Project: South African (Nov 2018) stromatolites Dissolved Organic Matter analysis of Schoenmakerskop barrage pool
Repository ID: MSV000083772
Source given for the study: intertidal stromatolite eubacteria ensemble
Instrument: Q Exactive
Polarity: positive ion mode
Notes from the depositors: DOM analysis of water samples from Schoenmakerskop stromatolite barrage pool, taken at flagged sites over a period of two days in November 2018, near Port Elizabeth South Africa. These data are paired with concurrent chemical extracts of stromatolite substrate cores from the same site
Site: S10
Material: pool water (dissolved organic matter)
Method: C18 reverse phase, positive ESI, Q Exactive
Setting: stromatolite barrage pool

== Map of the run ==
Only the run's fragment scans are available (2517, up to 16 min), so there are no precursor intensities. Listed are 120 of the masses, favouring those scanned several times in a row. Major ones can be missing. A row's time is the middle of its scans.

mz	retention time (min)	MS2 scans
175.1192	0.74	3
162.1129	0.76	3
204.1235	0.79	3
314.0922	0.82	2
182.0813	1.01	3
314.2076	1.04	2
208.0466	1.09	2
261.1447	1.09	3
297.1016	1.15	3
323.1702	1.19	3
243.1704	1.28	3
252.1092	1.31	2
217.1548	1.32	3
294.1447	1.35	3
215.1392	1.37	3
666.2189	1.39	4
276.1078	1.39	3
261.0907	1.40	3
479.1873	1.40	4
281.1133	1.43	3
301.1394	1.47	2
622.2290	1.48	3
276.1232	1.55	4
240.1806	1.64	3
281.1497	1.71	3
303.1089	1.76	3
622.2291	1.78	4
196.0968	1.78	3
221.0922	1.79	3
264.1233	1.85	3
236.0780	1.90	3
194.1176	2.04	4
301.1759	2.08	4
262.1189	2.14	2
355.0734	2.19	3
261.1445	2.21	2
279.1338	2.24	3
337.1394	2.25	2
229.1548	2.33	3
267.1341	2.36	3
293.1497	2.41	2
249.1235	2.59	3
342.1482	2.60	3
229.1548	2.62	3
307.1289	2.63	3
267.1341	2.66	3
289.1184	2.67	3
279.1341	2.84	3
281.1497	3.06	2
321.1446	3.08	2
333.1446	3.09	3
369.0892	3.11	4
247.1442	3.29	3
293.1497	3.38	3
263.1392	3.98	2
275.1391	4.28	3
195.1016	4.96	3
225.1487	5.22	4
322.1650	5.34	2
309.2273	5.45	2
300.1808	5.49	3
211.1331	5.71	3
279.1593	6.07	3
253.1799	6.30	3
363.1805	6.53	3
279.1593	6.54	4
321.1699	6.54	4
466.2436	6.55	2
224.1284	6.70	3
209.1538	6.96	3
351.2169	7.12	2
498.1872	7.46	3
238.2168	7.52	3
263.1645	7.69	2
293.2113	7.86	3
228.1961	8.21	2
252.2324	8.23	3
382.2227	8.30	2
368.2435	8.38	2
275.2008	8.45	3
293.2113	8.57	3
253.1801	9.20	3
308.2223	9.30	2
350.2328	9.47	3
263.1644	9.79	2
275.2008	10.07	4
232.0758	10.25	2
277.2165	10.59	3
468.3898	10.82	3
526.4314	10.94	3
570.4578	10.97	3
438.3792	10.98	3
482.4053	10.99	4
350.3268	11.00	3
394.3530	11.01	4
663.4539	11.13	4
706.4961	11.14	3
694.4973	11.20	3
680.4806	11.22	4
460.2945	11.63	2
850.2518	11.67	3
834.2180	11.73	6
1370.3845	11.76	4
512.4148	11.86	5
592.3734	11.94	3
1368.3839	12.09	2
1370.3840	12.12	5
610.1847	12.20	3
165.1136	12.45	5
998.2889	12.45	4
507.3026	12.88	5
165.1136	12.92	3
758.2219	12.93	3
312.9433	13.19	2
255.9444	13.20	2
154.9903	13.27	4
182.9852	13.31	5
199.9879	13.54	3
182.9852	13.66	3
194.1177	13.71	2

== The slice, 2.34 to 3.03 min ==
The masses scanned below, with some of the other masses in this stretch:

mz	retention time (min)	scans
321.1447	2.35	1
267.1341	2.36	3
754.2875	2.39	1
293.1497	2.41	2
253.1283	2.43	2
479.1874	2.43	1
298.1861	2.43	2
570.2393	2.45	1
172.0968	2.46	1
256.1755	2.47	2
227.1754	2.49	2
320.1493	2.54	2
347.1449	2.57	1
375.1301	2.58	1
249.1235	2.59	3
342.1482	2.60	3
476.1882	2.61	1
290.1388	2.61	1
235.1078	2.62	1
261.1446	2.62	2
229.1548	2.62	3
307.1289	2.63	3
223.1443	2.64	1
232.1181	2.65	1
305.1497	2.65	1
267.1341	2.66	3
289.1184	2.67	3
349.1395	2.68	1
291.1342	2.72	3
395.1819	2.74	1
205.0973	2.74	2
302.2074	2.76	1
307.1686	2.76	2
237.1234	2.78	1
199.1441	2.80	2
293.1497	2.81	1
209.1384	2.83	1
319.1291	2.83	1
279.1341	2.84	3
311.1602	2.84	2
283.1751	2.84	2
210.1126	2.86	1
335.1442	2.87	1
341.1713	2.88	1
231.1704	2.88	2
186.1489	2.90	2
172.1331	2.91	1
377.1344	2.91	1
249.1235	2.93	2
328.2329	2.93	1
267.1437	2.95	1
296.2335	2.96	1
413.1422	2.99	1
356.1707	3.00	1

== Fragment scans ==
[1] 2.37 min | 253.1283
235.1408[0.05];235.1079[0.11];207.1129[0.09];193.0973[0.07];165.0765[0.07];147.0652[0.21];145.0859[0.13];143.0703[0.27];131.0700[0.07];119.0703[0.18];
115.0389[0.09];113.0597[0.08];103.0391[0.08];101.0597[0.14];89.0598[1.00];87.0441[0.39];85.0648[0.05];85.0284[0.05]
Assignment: Composition C10H21O7+; not identified further. (p = 0.99).
Assigned peaks: 85.0284 = C4H5O2+; 85.0648 = C5H9O+; 87.0441 = C4H7O2+; 89.0598 = C4H9O2+; 101.0597 = C5H9O2+; 103.0391 = C4H7O3+; 113.0597 = C6H9O2+; 115.0389 = C5H7O3+; 119.0703 = C5H11O3+; 131.0700 = C6H11O3+; 143.0703 = C7H11O3+; 145.0859 = C7H13O3+; 147.0652 = C6H11O4+; 165.0765 = C6H13O5+ loss of C4H8O2

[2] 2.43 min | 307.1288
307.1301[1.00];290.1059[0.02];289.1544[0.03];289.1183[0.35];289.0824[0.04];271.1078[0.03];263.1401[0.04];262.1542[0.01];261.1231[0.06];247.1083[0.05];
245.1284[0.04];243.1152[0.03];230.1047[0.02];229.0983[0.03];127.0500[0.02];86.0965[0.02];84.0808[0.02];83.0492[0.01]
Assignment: Composition C15H19N2O5+; not identified further. (p = 1.00).
Assigned peaks: 84.0808 = C5H10N+; 86.0965 = C5H12N+; 127.0500 = C5H7N2O2+; 245.1284 = C14H17N2O2+ loss of CH2O3; 247.1083 = C13H15N2O3+ loss of C2H4O2; 261.1231 = C14H17N2O3+ loss of CH2O2; 271.1078 = C15H15N2O3+ loss of 2 H2O; 289.1183 = C15H17N2O4+ loss of H2O; 307.1301 = C15H19N2O5+ (precursor)

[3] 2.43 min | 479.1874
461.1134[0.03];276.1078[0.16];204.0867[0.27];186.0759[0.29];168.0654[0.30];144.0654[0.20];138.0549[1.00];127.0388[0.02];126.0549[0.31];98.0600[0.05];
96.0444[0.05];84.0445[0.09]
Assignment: [M+H-H2O]+ of C19H32N2O13; probably (NAG)(NAM)-None, CC(=O)NC1C(OC2C(CO)OC(O)C(NC(C)=O)C2OC(C)C(=O)O)OC(CO)C(O)C1O or a near isomer. (p = 0.82). Likely class: Organooxygen compounds.
Ranked candidates: (NAG)(NAM)-None, CC(=O)NC1C(OC2C(CO)OC(O)C(NC(C)=O)C2OC(C)C(=O)O)OC(CO)C(O)C1O as [M+H-H2O]+, p=0.48; (NAG)(anNAM)-None, CC(=O)NC1C(OC2C3COC(O3)C(NC(C)=O)C2OC(C)C(=O)O)OC(CO)C(O)C1O as [M+H]+, p=0.07; beta-MurNAc-(1->4)-GlcpNAc, CC(=O)NC1C(O)OC(CO)C(OC2OC(CO)C(O)C(OC(C)C(=O)O)C2NC(C)=O)C1O as [M+H-H2O]+, p=0.07; CC(=O)NC1C(OC(=O)C(C)OC2C(O)C(CO)OC(O)C2NC(C)=O)OC(CO)C(O)C1O as [M+H-H2O]+, p=0.03; not listed, p=0.35
Assigned peaks: 84.0445 = C4H6NO+; 96.0444 = C5H6NO+; 98.0600 = C5H8NO+; 126.0549 = C6H8NO2+; 138.0549 = C7H8NO2+; 144.0654 = C6H10NO3+; 168.0654 = C8H10NO3+; 186.0759 = C8H12NO4+; 204.0867 = C8H14NO5+; 276.1078 = C11H18NO7+

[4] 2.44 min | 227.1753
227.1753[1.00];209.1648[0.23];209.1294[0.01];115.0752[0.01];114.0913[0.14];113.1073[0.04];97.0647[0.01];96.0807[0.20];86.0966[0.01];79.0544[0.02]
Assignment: Composition C12H23N2O2+; not identified further. (p = 0.99).
Assigned peaks: 79.0544 = C6H7+; 96.0807 = C6H10N+; 113.1073 = C6H13N2+; 114.0913 = C6H12NO+; 115.0752 = C6H11O2+; 209.1648 = C12H21N2O+ loss of H2O; 227.1753 = C12H23N2O2+ (precursor)

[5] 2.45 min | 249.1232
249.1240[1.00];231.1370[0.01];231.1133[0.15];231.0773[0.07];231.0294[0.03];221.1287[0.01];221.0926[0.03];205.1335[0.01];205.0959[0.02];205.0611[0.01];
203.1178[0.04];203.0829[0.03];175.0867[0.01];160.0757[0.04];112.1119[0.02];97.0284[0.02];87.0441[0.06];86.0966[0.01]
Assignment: Composition C13H17N2O3+; not identified further. (p = 0.98).
Assigned peaks: 86.0966 = C5H12N+; 87.0441 = C4H7O2+; 97.0284 = C5H5O2+; 112.1119 = C7H14N+; 160.0757 = C10H10NO+ loss of C3H7NO2; 175.0867 = C10H11N2O+ loss of C3H6O2; 203.1178 = C12H15N2O+ loss of CH2O2; 205.0611 = C10H9N2O3+ loss of C3H8; 205.1335 = C12H17N2O+ loss of CO2; 221.0926 = C11H13N2O3+ loss of C2H4; 221.1287 = C12H17N2O2+ loss of CO; 231.1133 = C13H15N2O2+ loss of H2O; 249.1240 = C13H17N2O3+ (precursor)

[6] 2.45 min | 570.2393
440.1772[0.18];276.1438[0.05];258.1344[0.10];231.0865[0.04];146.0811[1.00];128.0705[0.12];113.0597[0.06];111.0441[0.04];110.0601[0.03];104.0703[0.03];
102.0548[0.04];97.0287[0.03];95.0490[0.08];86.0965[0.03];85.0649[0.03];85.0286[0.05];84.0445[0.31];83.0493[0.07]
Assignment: Ion formula probably C23H40NO15+. (p = 0.82).
Assigned peaks: 83.0493 = C5H7O+; 84.0445 = C4H6NO+; 85.0286 = C4H5O2+; 95.0490 = C6H7O+; 102.0548 = C4H8NO2+; 111.0441 = C6H7O2+; 113.0597 = C6H9O2+; 128.0705 = C6H10NO2+; 146.0811 = C6H12NO3+; 258.1344 = C12H20NO5+; 276.1438 = C12H22NO6+; 440.1772 = C17H30NO12+

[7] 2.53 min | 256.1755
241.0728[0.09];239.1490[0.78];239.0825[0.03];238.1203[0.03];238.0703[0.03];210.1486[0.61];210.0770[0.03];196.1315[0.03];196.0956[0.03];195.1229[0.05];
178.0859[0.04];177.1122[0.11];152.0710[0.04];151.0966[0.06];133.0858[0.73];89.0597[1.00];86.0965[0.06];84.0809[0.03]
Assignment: Likely pentaethylene glycol, OCCOCCOCCOCCOCCO (C10H22O6, [M+NH4]+). (p = 0.87). Likely class: Organooxygen compounds.
Ranked candidates for C10H22O6 [M+NH4]+: pentaethylene glycol, OCCOCCOCCOCCOCCO, p=0.87; not listed, p=0.13
Assigned peaks: 89.0597 = C4H9O2+ (piece *CCOCCO); 133.0858 = C6H13O3+ (piece *CCOCCOCCO); 151.0966 = C6H15O4+ (piece *OCCOCCOCCO); 177.1122 = C8H17O4+ (piece *CCOCCOCCOCCO); 195.1229 = C8H19O5+ (piece *OCCOCCOCCOCCO); 239.1490 = C10H23O6+ loss of NH3

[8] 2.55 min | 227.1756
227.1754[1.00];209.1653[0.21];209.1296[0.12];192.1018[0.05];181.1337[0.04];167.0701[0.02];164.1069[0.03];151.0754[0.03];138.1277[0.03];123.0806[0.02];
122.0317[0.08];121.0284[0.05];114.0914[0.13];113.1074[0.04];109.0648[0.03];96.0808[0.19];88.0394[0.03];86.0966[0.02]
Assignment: Composition C12H23N2O2+; not identified further. (p = 1.00).
Assigned peaks: 86.0966 = C5H12N+; 88.0394 = C3H6NO2+; 96.0808 = C6H10N+; 109.0648 = C7H9O+; 113.1074 = C6H13N2+; 114.0914 = C6H12NO+; 121.0284 = C7H5O2+; 123.0806 = C8H11O+; 138.1277 = C9H16N+ loss of C3H7NO2; 164.1069 = C10H14NO+; 181.1337 = C10H17N2O+ loss of C2H6O; 209.1653 = C12H21N2O+ loss of H2O; 227.1754 = C12H23N2O2+ (precursor)

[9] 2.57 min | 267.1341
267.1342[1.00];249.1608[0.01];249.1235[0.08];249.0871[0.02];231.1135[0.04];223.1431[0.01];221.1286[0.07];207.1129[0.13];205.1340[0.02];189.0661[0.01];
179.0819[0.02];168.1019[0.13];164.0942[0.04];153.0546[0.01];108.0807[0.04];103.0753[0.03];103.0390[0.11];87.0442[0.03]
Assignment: Ion C13H19N2O4+, likely [M+H]+ of C13H18N2O4; structure open. (p = 0.83).
Assigned peaks: 87.0442 = C4H7O2+; 103.0390 = C4H7O3+; 103.0753 = C5H11O2+; 108.0807 = C7H10N+; 153.0546 = C8H9O3+; 164.0942 = C9H12N2O+•; 168.1019 = C9H14NO2+ loss of C4H5NO2; 179.0819 = C9H11N2O2+ loss of C4H8O2; 189.0661 = C10H9N2O2+; 205.1340 = C12H17N2O+ loss of CH2O3; 207.1129 = C11H15N2O2+ loss of C2H4O2; 221.1286 = C12H17N2O2+ loss of CH2O2; 223.1431 = C12H19N2O2+ loss of CO2; 231.1135 = C13H15N2O2+ loss of 2 H2O; 249.1235 = C13H17N2O3+ loss of H2O; 267.1342 = C13H19N2O4+ (precursor)

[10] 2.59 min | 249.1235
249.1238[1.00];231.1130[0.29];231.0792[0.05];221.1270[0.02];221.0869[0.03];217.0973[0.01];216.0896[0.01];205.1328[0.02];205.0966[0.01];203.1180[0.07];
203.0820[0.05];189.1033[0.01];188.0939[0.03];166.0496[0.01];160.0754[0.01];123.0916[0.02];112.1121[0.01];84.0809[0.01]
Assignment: Elutes with scan 9, and the two masses fit one molecule, C13H18N2O4, as [M+H]+ there and [M+H-H2O]+ here. The ion is then C13H17N2O3+.
Assigned peaks: 84.0809 = C5H10N+; 112.1121 = C7H14N+; 123.0916 = C7H11N2+; 166.0496 = C8H8NO3+ loss of C5H9N; 203.0820 = C11H11N2O2+ loss of C2H6O; 203.1180 = C12H15N2O+ loss of CH2O2; 205.0966 = C11H13N2O2+ loss of C2H4O; 205.1328 = C12H17N2O+ loss of CO2; 217.0973 = C12H13N2O2+ loss of CH4O; 231.1130 = C13H15N2O2+ loss of H2O; 249.1238 = C13H17N2O3+ (precursor)

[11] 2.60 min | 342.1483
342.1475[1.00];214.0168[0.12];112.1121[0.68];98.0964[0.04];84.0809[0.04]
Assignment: Sulpiride, CCN1CCCC1CNC(=O)c1cc(S(N)(=O)=O)ccc1OC; C15H23N3O4S, [M+H]+. No standard was run. (p = 0.97). Likely class: Benzene and substituted derivatives.
Ranked candidates for C15H23N3O4S [M+H]+: Sulpiride, CCN1CCCC1CNC(=O)c1cc(S(N)(=O)=O)ccc1OC, p=0.97; not listed, p=0.03
Assigned peaks: 84.0809 = C5H10N+; 98.0964 = C6H12N+ (piece *C1CCCN1CC); 112.1121 = C7H14N+ (piece *CC1CCCN1CC); 214.0168 = C8H8NO4S+ (piece *C(=O)c1cc(S(N)(=O)=O)ccc1OC); 342.1475 = C15H24N3O4S+ (precursor)

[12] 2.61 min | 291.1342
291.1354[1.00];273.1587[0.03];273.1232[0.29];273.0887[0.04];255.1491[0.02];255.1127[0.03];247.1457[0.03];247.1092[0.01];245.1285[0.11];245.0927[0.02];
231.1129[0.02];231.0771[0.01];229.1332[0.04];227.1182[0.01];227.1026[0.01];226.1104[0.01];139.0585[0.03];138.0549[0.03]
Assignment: Composition C15H19N2O4+; not identified further. (p = 0.98).
Assigned peaks: 138.0549 = C7H8NO2+; 227.1026 = C10H15N2O4+ loss of C5H4; 227.1182 = C14H15N2O+ loss of CH2O2 + H2O; 229.1332 = C14H17N2O+ loss of CH2O3; 231.0771 = C12H11N2O3+ loss of C3H8O; 231.1129 = C13H15N2O2+ loss of C2H4O2; 245.0927 = C13H13N2O3+ loss of C2H6O; 245.1285 = C14H17N2O2+ loss of CH2O2; 255.1127 = C15H15N2O2+ loss of 2 H2O; 273.1232 = C15H17N2O3+ loss of H2O; 291.1354 = C15H19N2O4+ (precursor)

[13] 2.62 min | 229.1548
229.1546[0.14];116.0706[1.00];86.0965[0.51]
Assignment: Ion C11H21N2O3+, likely [M+H]+ of C11H20N2O3; structure open. (p = 0.99). Likely class: Carboxylic acids and derivatives.
Ranked candidates for C11H20N2O3 [M+H]+: H-Ile-Pro-OH, CCC(C)C(N)C(=O)N1CCCC1C(=O)O, p=0.29; Leucylproline, CC(C)CC(N)C(=O)N1CCCC1C(=O)O, p=0.17; not listed, p=0.54
Assigned peaks: 86.0965 = C5H12N+; 116.0706 = C5H10NO2+; 229.1546 = C11H21N2O3+ (precursor)

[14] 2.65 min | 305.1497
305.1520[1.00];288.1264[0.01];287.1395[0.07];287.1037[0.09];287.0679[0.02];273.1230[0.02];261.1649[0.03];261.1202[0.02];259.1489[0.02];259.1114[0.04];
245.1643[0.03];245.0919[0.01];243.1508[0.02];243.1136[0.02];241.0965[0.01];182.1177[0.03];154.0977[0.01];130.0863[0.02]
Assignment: Precursor loses H2O to 287.1395, CH4O to 273.1230. Fragments with one fitting formula: 154.0977 C7H12N3O+, 130.0863 C6H12NO2+.

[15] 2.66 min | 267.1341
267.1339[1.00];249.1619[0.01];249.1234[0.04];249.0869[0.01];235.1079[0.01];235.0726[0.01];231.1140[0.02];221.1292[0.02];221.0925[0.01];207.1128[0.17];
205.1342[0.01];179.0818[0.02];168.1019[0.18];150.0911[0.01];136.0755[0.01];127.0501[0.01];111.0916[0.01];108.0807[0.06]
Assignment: Ion C13H19N2O4+, likely [M+H]+ of C13H18N2O4; structure open. (p = 0.76).
Assigned peaks: 108.0807 = C7H10N+; 136.0755 = C8H10NO+; 150.0911 = C9H12NO+; 168.1019 = C9H14NO2+ loss of C4H5NO2; 179.0818 = C9H11N2O2+ loss of C4H8O2; 205.1342 = C12H17N2O+ loss of CH2O3; 207.1128 = C11H15N2O2+ loss of C2H4O2; 221.1292 = C12H17N2O2+ loss of CH2O2; 235.1079 = C12H15N2O3+ loss of CH4O; 249.1234 = C13H17N2O3+ loss of H2O; 267.1339 = C13H19N2O4+ (precursor)

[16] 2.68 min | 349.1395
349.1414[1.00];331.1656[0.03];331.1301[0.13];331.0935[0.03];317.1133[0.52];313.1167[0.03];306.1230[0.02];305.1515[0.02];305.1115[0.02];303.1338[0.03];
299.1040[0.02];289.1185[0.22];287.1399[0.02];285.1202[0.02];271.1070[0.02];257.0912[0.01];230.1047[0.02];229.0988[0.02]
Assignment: Ion C17H21N2O6+, likely [M+H]+ of C17H20N2O6; structure open. (p = 0.86).
Assigned peaks: 287.1399 = C16H19N2O3+ loss of CH2O3; 289.1185 = C15H17N2O4+ loss of C2H4O2; 303.1338 = C16H19N2O4+ loss of CH2O2; 317.1133 = C16H17N2O5+ loss of CH4O; 349.1414 = C17H21N2O6+ (precursor)

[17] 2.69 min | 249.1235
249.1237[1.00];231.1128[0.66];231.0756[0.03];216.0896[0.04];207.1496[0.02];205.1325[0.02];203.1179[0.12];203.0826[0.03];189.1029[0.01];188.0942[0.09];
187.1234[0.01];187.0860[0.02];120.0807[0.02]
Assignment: Appears at about the same time as scan 9, and together they fit one molecule, C13H18N2O4, as [M+H]+ there and [M+H-H2O]+ here. The ion is then C13H17N2O3+.
Assigned peaks: 188.0942 = C11H12N2O+•; 203.1179 = C12H15N2O+ loss of CH2O2; 231.1128 = C13H15N2O2+ loss of H2O; 249.1237 = C13H17N2O3+ (precursor)

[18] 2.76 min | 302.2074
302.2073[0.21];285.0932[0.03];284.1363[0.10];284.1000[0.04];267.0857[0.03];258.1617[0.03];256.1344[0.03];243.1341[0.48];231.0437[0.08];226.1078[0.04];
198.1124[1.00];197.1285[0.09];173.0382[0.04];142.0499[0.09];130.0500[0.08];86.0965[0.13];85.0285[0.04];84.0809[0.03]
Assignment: Ion formula probably C14H28N3O4+. (p = 0.88).
Assigned peaks: 85.0285 = C4H5O2+; 86.0965 = C5H12N+; 130.0500 = C5H8NO3+; 142.0499 = C6H8NO3+; 197.1285 = C10H17N2O2+; 198.1124 = C10H16NO3+; 243.1341 = C11H19N2O4+ loss of C3H9N; 302.2073 = C14H28N3O4+ (precursor)

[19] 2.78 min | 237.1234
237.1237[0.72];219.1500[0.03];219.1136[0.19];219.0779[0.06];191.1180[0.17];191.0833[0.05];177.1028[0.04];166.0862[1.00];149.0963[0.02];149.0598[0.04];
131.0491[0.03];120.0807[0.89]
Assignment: [M+H]+ of C12H16N2O3; a weak lead is Ala-phe, CC(N)C(=O)NC(Cc1ccccc1)C(=O)O or something close to it. (p = 0.54).
Assigned peaks: 120.0807 = C8H10N+; 166.0862 = C9H12NO2+ loss of C3H5NO; 191.1180 = C11H15N2O+ loss of CH2O2; 219.1136 = C12H15N2O2+ loss of H2O; 237.1237 = C12H17N2O3+ (precursor)

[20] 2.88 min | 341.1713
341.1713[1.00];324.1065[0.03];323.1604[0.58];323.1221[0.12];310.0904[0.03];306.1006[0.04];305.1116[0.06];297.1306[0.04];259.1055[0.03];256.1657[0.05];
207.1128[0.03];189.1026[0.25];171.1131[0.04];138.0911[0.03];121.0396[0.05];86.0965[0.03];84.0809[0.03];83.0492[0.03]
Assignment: Precursor loses H2O to 323.1604. Tentative formulas, best first: C16H25N2O6+, score 0.84. The first would be C16H24N2O6 as [M+H]+. Assuming C16H25N2O6+: fragment formulas: 323.1604 C16H23N2O5+, 207.1128 C11H15N2O2+, 189.1026 C11H13N2O+, 171.1131 C8H15N2O2+, 138.0911 C8H12NO+, 121.0396 C6H5N2O+, 86.0965 C5H12N+, 84.0809 C5H10N+, 83.0492 C5H7O+.

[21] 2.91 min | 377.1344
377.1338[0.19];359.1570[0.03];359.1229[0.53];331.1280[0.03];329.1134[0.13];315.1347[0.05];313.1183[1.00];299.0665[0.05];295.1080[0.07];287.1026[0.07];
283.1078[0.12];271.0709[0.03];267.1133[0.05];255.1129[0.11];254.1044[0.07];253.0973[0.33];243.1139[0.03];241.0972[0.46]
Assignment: Ion C18H21N2O7+, likely [M+H]+ of C18H20N2O7; structure open. (p = 0.97).
Assigned peaks: 241.0972 = C14H13N2O2+; 253.0973 = C15H13N2O2+; 255.1129 = C15H15N2O2+; 267.1133 = C16H15N2O2+; 283.1078 = C16H15N2O3+ loss of C2H6O4; 287.1026 = C15H15N2O4+ loss of C3H6O3; 295.1080 = C17H15N2O3+; 299.0665 = C15H11N2O5+; 313.1183 = C17H17N2O4+ loss of CH2O2 + H2O; 315.1347 = C17H19N2O4+ loss of CH2O3; 329.1134 = C17H17N2O5+ loss of CH4O2; 359.1229 = C18H19N2O6+ loss of H2O; 377.1338 = C18H21N2O7+ (precursor)

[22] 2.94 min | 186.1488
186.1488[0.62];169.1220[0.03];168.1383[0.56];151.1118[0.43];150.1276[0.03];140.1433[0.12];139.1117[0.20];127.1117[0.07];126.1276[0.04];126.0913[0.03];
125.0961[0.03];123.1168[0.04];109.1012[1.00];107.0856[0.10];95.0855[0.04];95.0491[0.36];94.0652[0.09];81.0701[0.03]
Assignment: Ion C10H20NO2+, likely [M+H]+ of C10H19NO2; structure open. (p = 0.89).
Assigned peaks: 94.0652 = C6H8N+; 95.0491 = C6H7O+; 107.0856 = C8H11+; 109.1012 = C8H13+ loss of C2H7NO2; 126.1276 = C8H16N+ loss of C2H4O2; 127.1117 = C8H15O+ loss of C2H5NO; 139.1117 = C9H15O+ loss of CH5NO; 140.1433 = C9H18N+ loss of CH2O2; 151.1118 = C10H15O+ loss of H2O + NH3; 168.1383 = C10H18NO+ loss of H2O; 186.1488 = C10H20NO2+ (precursor)

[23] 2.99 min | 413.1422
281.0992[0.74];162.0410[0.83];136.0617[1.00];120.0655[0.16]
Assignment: [M+H]+ of N6-Threonylcarbamoyladenosine (C15H20N6O8); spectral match. CC(O)C(NC(=O)Nc1ncnc2c1ncn2C1OC(CO)C(O)C1O)C(=O)O. Compound class: Nucleosides, nucleotides, and analogues / Purine nucleosides.
Assigned peaks: 120.0655 = C4H10NO3+ (piece *NC(C(=O)O)C(C)O); 136.0617 = C5H6N5+ protonated adenine; 162.0410 = C6H4N5O+; 281.0992 = C10H13N6O4+ (piece *n1cnc2c(NC(=O)NC(C(=O)O)C(C)O)ncnc21)

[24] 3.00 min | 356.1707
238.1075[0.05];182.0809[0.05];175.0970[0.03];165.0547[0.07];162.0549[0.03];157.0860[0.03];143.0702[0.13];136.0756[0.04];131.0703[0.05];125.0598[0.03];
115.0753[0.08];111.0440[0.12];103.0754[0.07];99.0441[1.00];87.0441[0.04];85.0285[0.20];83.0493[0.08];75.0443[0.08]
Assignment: Composition C17H26NO7+; not identified further. (p = 0.98).
Assigned peaks: 75.0443 = C3H7O2+; 83.0493 = C5H7O+; 85.0285 = C4H5O2+; 99.0441 = C5H7O2+; 103.0754 = C5H11O2+; 111.0440 = C6H7O2+; 115.0753 = C6H11O2+; 131.0703 = C6H11O3+; 136.0756 = C8H10NO+; 143.0702 = C7H11O3+; 165.0547 = C9H9O3+; 182.0809 = C9H12NO3+; 238.1075 = C12H16NO4+

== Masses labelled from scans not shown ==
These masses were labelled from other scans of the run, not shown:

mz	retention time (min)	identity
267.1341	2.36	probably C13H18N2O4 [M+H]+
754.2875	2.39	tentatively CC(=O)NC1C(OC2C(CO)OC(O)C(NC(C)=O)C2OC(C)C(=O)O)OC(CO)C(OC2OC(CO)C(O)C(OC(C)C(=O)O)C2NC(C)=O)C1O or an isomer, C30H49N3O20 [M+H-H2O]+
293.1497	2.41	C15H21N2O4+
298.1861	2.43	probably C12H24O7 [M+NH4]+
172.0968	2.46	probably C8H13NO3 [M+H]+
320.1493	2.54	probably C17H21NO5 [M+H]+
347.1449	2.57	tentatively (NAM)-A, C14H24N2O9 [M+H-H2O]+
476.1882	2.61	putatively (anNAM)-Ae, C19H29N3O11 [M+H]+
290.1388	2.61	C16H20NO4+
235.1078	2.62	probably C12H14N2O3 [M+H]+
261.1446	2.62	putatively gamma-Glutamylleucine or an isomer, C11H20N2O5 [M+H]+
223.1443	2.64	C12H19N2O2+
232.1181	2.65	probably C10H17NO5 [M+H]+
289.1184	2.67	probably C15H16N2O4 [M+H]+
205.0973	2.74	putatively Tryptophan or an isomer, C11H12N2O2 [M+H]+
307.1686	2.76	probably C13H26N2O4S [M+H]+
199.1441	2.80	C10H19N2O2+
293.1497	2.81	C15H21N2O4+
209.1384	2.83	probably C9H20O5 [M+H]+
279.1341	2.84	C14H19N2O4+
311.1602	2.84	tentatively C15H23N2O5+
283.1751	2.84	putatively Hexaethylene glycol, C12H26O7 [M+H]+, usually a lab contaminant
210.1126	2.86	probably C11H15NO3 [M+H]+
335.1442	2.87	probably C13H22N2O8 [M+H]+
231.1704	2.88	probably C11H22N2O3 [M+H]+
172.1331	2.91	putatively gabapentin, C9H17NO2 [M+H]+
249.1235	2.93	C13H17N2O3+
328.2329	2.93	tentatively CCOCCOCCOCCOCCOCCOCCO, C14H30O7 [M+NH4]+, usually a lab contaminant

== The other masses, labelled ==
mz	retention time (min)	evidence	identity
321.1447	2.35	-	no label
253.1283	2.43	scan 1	C10H21O7+
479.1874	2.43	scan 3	likely (NAG)(NAM)-None or an isomer, C19H32N2O13 [M+H-H2O]+
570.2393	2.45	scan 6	tentatively C23H40NO15+
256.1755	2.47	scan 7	likely pentaethylene glycol, C10H22O6 [M+NH4]+, usually a lab contaminant
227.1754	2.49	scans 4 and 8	C12H23N2O2+
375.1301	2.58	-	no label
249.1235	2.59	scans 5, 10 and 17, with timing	probably [M+H-H2O]+ of the molecule that gives 267.1341 (C13H18N2O4)
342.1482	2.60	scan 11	Sulpiride, C15H23N3O4S [M+H]+
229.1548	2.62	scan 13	probably C11H20N2O3 [M+H]+
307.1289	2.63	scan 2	C15H19N2O5+
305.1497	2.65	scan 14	no label
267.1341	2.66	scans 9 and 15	probably C13H18N2O4 [M+H]+
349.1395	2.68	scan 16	probably C17H20N2O6 [M+H]+
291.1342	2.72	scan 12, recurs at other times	C15H19N2O4+ (perhaps background, or a peak's tail)
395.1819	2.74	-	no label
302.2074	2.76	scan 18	tentatively C14H28N3O4+
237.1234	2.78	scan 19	tentatively Ala-phe or an isomer, C12H16N2O3 [M+H]+
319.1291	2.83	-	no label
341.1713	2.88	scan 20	no label
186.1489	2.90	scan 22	probably C10H19NO2 [M+H]+
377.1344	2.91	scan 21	probably C18H20N2O7 [M+H]+
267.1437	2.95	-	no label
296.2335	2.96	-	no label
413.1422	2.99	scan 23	putatively N6-Threonylcarbamoyladenosine, C15H20N6O8 [M+H]+
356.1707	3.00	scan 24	C17H26NO7+

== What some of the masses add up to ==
- At 2.66 min, 2 masses probably come from one molecule, C13H18N2O4: 267.1341 [M+H]+ and 249.1235 [M+H-H2O]+.